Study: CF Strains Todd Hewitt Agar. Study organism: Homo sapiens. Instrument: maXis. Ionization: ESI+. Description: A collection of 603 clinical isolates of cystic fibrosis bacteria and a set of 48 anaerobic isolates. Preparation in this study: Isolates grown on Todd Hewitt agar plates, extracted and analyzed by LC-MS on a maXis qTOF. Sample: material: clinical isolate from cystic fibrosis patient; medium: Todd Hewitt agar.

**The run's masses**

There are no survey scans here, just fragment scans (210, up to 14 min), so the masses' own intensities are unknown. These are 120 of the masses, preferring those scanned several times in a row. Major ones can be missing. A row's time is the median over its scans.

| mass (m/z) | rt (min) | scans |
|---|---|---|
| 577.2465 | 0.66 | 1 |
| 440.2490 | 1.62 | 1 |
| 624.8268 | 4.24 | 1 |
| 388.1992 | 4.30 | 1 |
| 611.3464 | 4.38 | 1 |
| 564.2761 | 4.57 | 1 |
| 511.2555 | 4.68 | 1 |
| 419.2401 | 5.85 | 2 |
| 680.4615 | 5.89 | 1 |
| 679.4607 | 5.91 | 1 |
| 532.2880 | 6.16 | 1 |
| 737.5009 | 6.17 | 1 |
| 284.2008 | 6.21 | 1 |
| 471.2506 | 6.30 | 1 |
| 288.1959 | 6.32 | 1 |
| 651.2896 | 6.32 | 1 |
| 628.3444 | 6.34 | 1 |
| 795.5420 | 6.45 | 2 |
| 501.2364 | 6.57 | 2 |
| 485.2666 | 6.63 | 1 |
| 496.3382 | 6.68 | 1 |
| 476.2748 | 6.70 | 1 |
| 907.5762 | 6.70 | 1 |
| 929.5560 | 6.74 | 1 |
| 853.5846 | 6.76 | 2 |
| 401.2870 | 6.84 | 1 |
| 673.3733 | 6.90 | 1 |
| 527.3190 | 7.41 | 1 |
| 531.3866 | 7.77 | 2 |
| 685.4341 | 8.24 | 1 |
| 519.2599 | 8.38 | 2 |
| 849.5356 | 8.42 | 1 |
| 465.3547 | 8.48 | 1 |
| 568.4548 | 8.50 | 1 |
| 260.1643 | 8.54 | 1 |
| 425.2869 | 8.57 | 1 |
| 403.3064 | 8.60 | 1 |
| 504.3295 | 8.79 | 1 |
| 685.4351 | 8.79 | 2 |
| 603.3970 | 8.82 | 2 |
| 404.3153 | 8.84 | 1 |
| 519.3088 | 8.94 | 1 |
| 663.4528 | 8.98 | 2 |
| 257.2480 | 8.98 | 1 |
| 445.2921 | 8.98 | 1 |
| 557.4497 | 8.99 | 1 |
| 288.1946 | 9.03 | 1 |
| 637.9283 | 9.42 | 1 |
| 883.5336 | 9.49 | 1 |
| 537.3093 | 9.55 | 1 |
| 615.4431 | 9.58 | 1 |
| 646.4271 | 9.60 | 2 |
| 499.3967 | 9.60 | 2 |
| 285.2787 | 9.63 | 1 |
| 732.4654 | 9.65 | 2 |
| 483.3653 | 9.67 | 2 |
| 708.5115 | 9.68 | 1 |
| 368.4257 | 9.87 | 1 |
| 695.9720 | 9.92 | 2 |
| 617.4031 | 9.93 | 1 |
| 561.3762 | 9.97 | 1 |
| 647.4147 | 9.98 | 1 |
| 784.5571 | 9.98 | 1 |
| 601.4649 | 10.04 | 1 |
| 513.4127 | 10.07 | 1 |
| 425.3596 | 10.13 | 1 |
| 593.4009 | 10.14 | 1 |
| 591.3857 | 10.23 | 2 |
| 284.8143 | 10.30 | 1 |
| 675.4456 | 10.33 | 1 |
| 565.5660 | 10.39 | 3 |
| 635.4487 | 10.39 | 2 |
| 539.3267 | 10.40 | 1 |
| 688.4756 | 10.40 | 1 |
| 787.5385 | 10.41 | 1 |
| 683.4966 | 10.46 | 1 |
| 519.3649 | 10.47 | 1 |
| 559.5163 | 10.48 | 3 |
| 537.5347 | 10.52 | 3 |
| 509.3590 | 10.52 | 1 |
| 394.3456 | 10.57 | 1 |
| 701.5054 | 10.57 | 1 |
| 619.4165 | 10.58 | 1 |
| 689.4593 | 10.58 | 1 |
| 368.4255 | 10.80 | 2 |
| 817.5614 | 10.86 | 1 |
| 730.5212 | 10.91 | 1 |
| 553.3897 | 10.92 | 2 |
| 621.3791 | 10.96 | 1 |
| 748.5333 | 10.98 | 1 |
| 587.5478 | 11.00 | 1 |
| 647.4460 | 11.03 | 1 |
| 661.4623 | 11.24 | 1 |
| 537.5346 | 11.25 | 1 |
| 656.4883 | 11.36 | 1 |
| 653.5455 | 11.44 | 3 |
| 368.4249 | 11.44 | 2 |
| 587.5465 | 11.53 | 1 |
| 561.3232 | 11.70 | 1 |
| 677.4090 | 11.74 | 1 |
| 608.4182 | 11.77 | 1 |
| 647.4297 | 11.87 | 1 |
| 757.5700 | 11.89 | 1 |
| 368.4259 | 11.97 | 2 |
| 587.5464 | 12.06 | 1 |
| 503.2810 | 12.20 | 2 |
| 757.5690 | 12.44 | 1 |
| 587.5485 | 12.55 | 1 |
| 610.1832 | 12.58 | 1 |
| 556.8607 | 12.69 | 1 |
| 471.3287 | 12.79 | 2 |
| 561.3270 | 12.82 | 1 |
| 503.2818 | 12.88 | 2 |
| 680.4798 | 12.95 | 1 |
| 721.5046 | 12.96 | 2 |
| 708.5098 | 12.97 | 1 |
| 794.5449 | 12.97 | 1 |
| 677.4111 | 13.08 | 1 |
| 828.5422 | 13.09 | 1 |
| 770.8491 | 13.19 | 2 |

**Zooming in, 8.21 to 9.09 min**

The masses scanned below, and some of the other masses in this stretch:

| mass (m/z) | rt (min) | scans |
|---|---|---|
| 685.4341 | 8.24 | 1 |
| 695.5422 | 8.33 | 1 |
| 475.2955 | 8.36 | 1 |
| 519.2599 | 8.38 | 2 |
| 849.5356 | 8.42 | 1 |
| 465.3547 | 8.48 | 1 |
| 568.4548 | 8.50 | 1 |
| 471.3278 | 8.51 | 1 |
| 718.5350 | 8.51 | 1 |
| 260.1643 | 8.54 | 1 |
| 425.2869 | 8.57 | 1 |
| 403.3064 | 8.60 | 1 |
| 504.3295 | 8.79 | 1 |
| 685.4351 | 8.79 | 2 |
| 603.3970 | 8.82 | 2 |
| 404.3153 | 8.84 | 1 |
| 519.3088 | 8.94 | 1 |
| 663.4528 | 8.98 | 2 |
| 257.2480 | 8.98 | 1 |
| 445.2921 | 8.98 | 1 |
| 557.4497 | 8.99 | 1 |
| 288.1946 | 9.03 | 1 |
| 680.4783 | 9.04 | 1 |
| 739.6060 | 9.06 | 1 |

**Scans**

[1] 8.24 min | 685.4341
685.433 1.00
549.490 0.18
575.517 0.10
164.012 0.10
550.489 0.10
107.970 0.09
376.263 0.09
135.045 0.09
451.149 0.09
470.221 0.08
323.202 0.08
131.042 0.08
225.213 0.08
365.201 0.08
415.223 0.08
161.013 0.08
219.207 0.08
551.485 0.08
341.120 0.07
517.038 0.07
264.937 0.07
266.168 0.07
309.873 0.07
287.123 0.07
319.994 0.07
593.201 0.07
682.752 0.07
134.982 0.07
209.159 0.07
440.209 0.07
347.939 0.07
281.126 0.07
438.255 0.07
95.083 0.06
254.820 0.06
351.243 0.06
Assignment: Ion formula probably C42H63NaO4P+. Another ion of the same compound would help confirm this.

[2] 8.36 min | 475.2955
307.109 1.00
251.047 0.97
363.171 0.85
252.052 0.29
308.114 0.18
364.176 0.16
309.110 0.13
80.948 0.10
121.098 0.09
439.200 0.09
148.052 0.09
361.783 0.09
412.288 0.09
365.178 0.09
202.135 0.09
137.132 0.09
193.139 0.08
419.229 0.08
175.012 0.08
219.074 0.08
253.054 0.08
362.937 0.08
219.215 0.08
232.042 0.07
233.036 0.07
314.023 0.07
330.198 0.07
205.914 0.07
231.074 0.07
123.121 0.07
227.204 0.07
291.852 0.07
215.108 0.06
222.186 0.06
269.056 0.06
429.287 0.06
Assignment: [M+H]+ of C28H43O4P; best candidate, uncertain: bis(2,4-ditert-butylphenyl) hydrogen phosphate, CC(C)(C)c1ccc(OP(=O)(O)Oc2ccc(C(C)(C)C)cc2C(C)(C)C)c(C(C)(C)C)c1. Class: Organic phosphoric acids and derivatives.
Candidates for C28H43O4P [M+H]+, with the chance of each:
  66% bis(2,4-ditert-butylphenyl) hydrogen phosphate, CC(C)(C)c1ccc(OP(=O)(O)Oc2ccc(C(C)(C)C)cc2C(C)(C)C)c(C(C)(C)C)c1
  34% other
Fragment ions:
  363.171 C20H28O4P+
  307.109 C16H20O4P+
  137.132 C10H17+

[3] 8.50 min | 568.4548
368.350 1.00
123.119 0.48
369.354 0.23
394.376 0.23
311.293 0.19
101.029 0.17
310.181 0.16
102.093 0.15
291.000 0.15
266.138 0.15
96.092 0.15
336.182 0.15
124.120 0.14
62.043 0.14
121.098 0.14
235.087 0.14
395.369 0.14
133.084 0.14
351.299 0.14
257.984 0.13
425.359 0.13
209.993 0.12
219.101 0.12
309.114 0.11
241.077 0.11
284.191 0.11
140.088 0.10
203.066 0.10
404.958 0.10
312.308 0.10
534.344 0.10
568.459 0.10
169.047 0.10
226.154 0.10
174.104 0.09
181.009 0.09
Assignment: Ion formula probably C33H62NO6+. This scan alone may not settle the call.

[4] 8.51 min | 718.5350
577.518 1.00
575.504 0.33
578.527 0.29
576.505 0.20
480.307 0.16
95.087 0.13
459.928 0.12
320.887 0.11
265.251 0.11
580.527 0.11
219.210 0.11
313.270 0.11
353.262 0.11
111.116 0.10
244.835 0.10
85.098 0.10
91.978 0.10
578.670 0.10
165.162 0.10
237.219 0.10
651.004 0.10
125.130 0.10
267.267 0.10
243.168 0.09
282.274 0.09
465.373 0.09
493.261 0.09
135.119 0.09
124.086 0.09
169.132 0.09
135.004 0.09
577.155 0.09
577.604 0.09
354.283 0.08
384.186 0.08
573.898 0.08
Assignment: Fragments are those of a phosphatidylethanolamine. Mass fits PE 34:1, C39H76NO8P, as [M+H]+. Only the total of carbons and double bonds is known.
Fragment ions:
  580.527 C36H70NO4+
  578.527 C33H73NO4P+
  577.518 C37H69O4+
  576.505 C33H71NO4P+
  575.504 C37H67O4+
  480.307 C23H47NO7P+
  267.267 C18H35O+
  265.251 C18H33O+
  237.219 C16H29O+
  219.210 C16H27+
  111.116 C8H15+

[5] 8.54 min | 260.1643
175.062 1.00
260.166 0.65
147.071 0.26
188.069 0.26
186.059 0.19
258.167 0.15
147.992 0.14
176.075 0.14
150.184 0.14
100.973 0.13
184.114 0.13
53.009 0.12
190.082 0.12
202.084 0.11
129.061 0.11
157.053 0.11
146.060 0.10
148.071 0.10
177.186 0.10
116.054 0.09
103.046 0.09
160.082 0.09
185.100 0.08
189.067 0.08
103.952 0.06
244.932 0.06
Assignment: Tentatively 2-heptyl-3-hydroxy-4(1H)-Quinolone, CCCCCCCc1nc2ccccc2c(O)c1O or a related isomer (C16H21NO2, [M+H]+).

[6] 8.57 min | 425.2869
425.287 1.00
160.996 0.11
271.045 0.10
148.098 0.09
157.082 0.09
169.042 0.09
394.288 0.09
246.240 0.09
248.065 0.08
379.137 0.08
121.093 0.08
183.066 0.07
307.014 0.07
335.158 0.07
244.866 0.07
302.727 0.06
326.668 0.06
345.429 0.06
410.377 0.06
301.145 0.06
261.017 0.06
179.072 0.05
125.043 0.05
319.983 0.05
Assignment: Ion formula probably C22H42NaO6+. This scan alone may not settle the call.

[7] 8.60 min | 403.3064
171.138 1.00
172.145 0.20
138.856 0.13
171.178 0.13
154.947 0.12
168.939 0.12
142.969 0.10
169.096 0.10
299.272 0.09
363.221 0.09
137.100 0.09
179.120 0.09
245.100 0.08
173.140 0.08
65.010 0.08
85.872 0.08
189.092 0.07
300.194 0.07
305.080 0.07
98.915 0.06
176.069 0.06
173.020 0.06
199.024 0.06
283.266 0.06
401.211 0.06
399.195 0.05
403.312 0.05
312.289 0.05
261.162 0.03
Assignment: Tentatively Triethylene glycol bis(2-ethylhexanoate), CCCCC(CC)C(=O)OCCOCCOCCOC(=O)C(CC)CCCC or a related isomer (C22H42O6, [M+H]+).
Candidates for C22H42O6 [M+H]+, with the chance of each:
  15% Triethylene glycol bis(2-ethylhexanoate), CCCCC(CC)C(=O)OCCOCCOCCOC(=O)C(CC)CCCC
  85% other
Fragment ions:
  189.092 C12H13O2+
  171.138 C10H19O2+

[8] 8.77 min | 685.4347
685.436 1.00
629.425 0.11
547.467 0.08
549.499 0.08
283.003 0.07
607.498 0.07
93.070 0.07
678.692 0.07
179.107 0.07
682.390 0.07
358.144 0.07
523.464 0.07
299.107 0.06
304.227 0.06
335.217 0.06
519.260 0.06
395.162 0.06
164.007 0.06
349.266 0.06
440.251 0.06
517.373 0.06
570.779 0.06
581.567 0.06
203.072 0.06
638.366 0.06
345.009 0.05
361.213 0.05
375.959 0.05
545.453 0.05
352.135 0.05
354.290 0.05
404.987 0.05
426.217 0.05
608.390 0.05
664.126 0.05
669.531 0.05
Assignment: The ion is C42H63NaO4P+. Another ion of the same compound would help confirm this.

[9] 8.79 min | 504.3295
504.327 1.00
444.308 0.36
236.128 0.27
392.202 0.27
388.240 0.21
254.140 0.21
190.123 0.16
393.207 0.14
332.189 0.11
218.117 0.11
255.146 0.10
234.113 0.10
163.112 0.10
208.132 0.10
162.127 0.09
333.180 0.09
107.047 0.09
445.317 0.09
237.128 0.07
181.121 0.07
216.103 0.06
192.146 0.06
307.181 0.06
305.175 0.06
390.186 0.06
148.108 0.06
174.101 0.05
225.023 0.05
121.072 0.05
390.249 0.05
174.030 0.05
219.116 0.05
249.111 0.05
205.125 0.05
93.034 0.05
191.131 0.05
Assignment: Losses from the precursor: C2H4O2 to 444.308. Small ions: 163.112 C11H15O+, 162.127 C11H16N+.

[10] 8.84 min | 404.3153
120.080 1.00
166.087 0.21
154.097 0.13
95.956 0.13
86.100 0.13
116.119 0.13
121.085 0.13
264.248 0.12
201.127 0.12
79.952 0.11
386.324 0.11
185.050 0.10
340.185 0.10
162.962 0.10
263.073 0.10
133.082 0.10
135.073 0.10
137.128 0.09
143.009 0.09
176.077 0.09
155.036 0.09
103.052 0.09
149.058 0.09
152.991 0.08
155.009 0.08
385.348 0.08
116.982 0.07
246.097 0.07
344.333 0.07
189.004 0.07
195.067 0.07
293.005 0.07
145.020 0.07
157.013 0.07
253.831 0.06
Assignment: Tentatively Phe-C16:0, CCCCCCCCCCCCCCCC(=O)NC(Cc1ccccc1)C(=O)O or a related isomer (C25H41NO3, [M+H]+). Class: Carboxylic acids and derivatives.
Fragment ions:
  201.127 C14H17O+
  166.087 C9H12NO2+
  149.058 C9H9O2+
  120.080 C8H10N+

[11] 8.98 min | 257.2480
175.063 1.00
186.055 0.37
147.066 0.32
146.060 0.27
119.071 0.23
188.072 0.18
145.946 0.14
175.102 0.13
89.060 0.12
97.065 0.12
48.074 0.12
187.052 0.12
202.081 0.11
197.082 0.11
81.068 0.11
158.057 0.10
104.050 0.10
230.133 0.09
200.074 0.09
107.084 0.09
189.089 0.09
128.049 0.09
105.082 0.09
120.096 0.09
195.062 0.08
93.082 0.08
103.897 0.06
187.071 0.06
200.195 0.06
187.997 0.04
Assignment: Ion formula probably C16H33O2+. Much of the strong signal is not assigned to this ion.

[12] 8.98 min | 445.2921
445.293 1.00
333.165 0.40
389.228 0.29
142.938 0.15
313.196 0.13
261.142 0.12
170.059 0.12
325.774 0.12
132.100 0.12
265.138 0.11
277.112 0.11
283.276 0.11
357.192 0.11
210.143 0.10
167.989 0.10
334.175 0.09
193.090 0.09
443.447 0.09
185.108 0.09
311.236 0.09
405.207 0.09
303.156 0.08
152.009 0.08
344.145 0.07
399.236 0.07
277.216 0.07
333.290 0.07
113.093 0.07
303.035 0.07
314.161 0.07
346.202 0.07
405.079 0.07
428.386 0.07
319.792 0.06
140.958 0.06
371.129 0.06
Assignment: Ion formula probably C25H42NaO5+. Another ion of the same compound would help confirm this.

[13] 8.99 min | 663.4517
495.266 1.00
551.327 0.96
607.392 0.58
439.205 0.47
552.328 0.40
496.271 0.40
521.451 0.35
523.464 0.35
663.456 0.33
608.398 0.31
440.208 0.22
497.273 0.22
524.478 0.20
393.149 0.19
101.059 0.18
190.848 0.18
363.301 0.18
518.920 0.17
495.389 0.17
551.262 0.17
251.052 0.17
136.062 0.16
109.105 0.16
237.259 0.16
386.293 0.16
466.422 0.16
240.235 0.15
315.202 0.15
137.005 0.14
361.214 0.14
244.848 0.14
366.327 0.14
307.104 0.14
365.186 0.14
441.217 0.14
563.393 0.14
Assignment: Tentatively Tris(2,4-di-tert-butylphenyl)phosphate, CC(C)(C)c1ccc(OP(=O)(Oc2ccc(C(C)(C)C)cc2C(C)(C)C)Oc2ccc(C(C)(C)C)cc2C(C)(C)C)c(C(C)(C)C)c1 or a related isomer (C42H63O4P, [M+H]+).

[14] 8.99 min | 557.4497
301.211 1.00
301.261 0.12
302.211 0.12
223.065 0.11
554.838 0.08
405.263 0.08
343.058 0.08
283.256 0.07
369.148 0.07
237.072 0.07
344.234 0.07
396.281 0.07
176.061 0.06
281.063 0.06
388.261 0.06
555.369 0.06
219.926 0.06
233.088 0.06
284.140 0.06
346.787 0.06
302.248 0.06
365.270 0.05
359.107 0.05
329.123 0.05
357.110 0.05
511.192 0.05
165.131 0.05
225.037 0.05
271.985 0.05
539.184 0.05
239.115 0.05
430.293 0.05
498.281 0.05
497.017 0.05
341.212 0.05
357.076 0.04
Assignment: Ion formula probably C31H61N2O6+. This scan alone may not settle the call.
Fragment ions:
  302.248 C20H32NO+
  302.211 C19H28NO2+
  301.211 C15H29N2O4+

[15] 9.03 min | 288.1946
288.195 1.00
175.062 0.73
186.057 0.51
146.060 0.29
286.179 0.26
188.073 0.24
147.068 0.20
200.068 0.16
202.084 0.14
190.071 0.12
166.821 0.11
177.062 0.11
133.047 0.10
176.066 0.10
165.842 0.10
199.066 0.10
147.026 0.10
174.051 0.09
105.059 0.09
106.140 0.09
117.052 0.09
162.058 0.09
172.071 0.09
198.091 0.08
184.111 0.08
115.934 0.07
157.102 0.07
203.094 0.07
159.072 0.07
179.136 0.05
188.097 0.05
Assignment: The ion is C18H26NO2+.

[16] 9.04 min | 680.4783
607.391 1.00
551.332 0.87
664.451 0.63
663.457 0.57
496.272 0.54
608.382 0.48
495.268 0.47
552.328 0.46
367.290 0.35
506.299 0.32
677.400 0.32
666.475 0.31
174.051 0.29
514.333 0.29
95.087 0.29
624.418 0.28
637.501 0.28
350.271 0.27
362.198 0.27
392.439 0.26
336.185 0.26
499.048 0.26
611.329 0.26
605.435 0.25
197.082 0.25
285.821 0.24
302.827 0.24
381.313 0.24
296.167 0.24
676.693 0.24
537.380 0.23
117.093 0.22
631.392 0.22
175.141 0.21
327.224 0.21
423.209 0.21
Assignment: Appears at about the same time as scan 13, and together they fit one molecule, C42H63O4P, as [M+H]+ there and [M+NH4]+ here. So this ion is probably C42H67NO4P+.

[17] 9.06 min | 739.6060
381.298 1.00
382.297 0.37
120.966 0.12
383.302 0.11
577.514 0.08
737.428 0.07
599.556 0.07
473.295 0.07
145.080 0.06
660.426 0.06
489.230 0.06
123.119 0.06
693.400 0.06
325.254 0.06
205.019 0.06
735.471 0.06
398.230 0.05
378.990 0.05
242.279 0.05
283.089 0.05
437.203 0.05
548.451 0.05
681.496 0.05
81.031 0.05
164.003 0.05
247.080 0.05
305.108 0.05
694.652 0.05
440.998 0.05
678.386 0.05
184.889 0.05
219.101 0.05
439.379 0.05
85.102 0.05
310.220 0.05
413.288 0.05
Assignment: Ion formula probably C42H84NaO8+. This scan alone may not settle the call.
Fragment ions:
  599.556 C37H75O5+
  577.514 C35H70NaO4+
  439.379 C27H51O4+
  413.288 C21H42NaO6+
  325.254 C23H33O+
  219.101 C13H15O3+
  85.102 C6H13+
  81.031 C3H6NaO+

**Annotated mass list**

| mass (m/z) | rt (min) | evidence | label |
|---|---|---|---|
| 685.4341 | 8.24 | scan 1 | tentatively C42H63NaO4P+ |
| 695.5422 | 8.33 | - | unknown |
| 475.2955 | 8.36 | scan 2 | tentatively bis(2,4-ditert-butylphenyl) hydrogen phosphate, C28H43O4P [M+H]+, usually a lab contaminant |
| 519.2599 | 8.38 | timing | probably [M+2Na-H]+ of the molecule that gives 475.2955 (C28H43O4P), usually a lab contaminant |
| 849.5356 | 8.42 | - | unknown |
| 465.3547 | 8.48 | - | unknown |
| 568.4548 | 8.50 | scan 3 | tentatively C33H62NO6+ |
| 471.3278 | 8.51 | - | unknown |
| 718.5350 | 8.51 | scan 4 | PE 34:1, C39H76NO8P [M+H]+ |
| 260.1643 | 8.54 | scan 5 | tentatively 2-heptyl-3-hydroxy-4(1H)-Quinolone or an isomer, C16H21NO2 [M+H]+ |
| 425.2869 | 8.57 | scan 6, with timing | probably [M+Na]+ of the molecule that gives 403.3064 (tentatively Triethylene glycol bis(2-ethylhexanoate) or an isomer), usually a lab contaminant |
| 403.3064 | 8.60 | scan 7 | tentatively Triethylene glycol bis(2-ethylhexanoate) or an isomer, C22H42O6 [M+H]+, usually a lab contaminant |
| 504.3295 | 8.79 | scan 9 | unknown |
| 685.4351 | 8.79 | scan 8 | probably C42H63NaO4P+ |
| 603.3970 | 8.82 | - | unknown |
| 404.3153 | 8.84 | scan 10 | tentatively Phe-C16:0 or an isomer, C25H41NO3 [M+H]+ |
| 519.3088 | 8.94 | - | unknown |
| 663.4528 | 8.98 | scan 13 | tentatively Tris(2,4-di-tert-butylphenyl)phosphate or an isomer, C42H63O4P [M+H]+, usually a lab contaminant |
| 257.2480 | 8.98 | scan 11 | tentatively C16H33O2+ (the spectrum may be mixed) |
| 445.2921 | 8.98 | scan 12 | tentatively C25H42NaO5+ |
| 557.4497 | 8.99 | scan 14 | tentatively C31H61N2O6+ |
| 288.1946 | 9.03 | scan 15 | probably C18H26NO2+ |
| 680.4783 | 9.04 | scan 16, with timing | probably [M+NH4]+ of the molecule that gives 663.4528 (tentatively Tris(2,4-di-tert-butylphenyl)phosphate or an isomer), usually a lab contaminant |
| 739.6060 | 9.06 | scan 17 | tentatively C42H84NaO8+ |

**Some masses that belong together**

- At 8.36 min, 2 masses probably come from one molecule, tentatively bis(2,4-ditert-butylphenyl) hydrogen phosphate (C28H43O4P), usually a lab contaminant: 475.2955 [M+H]+ and 519.2599 [M+2Na-H]+.
- At 8.60 min, 2 masses probably come from one molecule, tentatively Triethylene glycol bis(2-ethylhexanoate) or an isomer (C22H42O6), usually a lab contaminant: 403.3064 [M+H]+ and 425.2869 [M+Na]+.
- At 8.98 min, 2 masses probably come from one molecule, tentatively Tris(2,4-di-tert-butylphenyl)phosphate or an isomer (C42H63O4P), usually a lab contaminant: 663.4528 [M+H]+ and 680.4783 [M+NH4]+.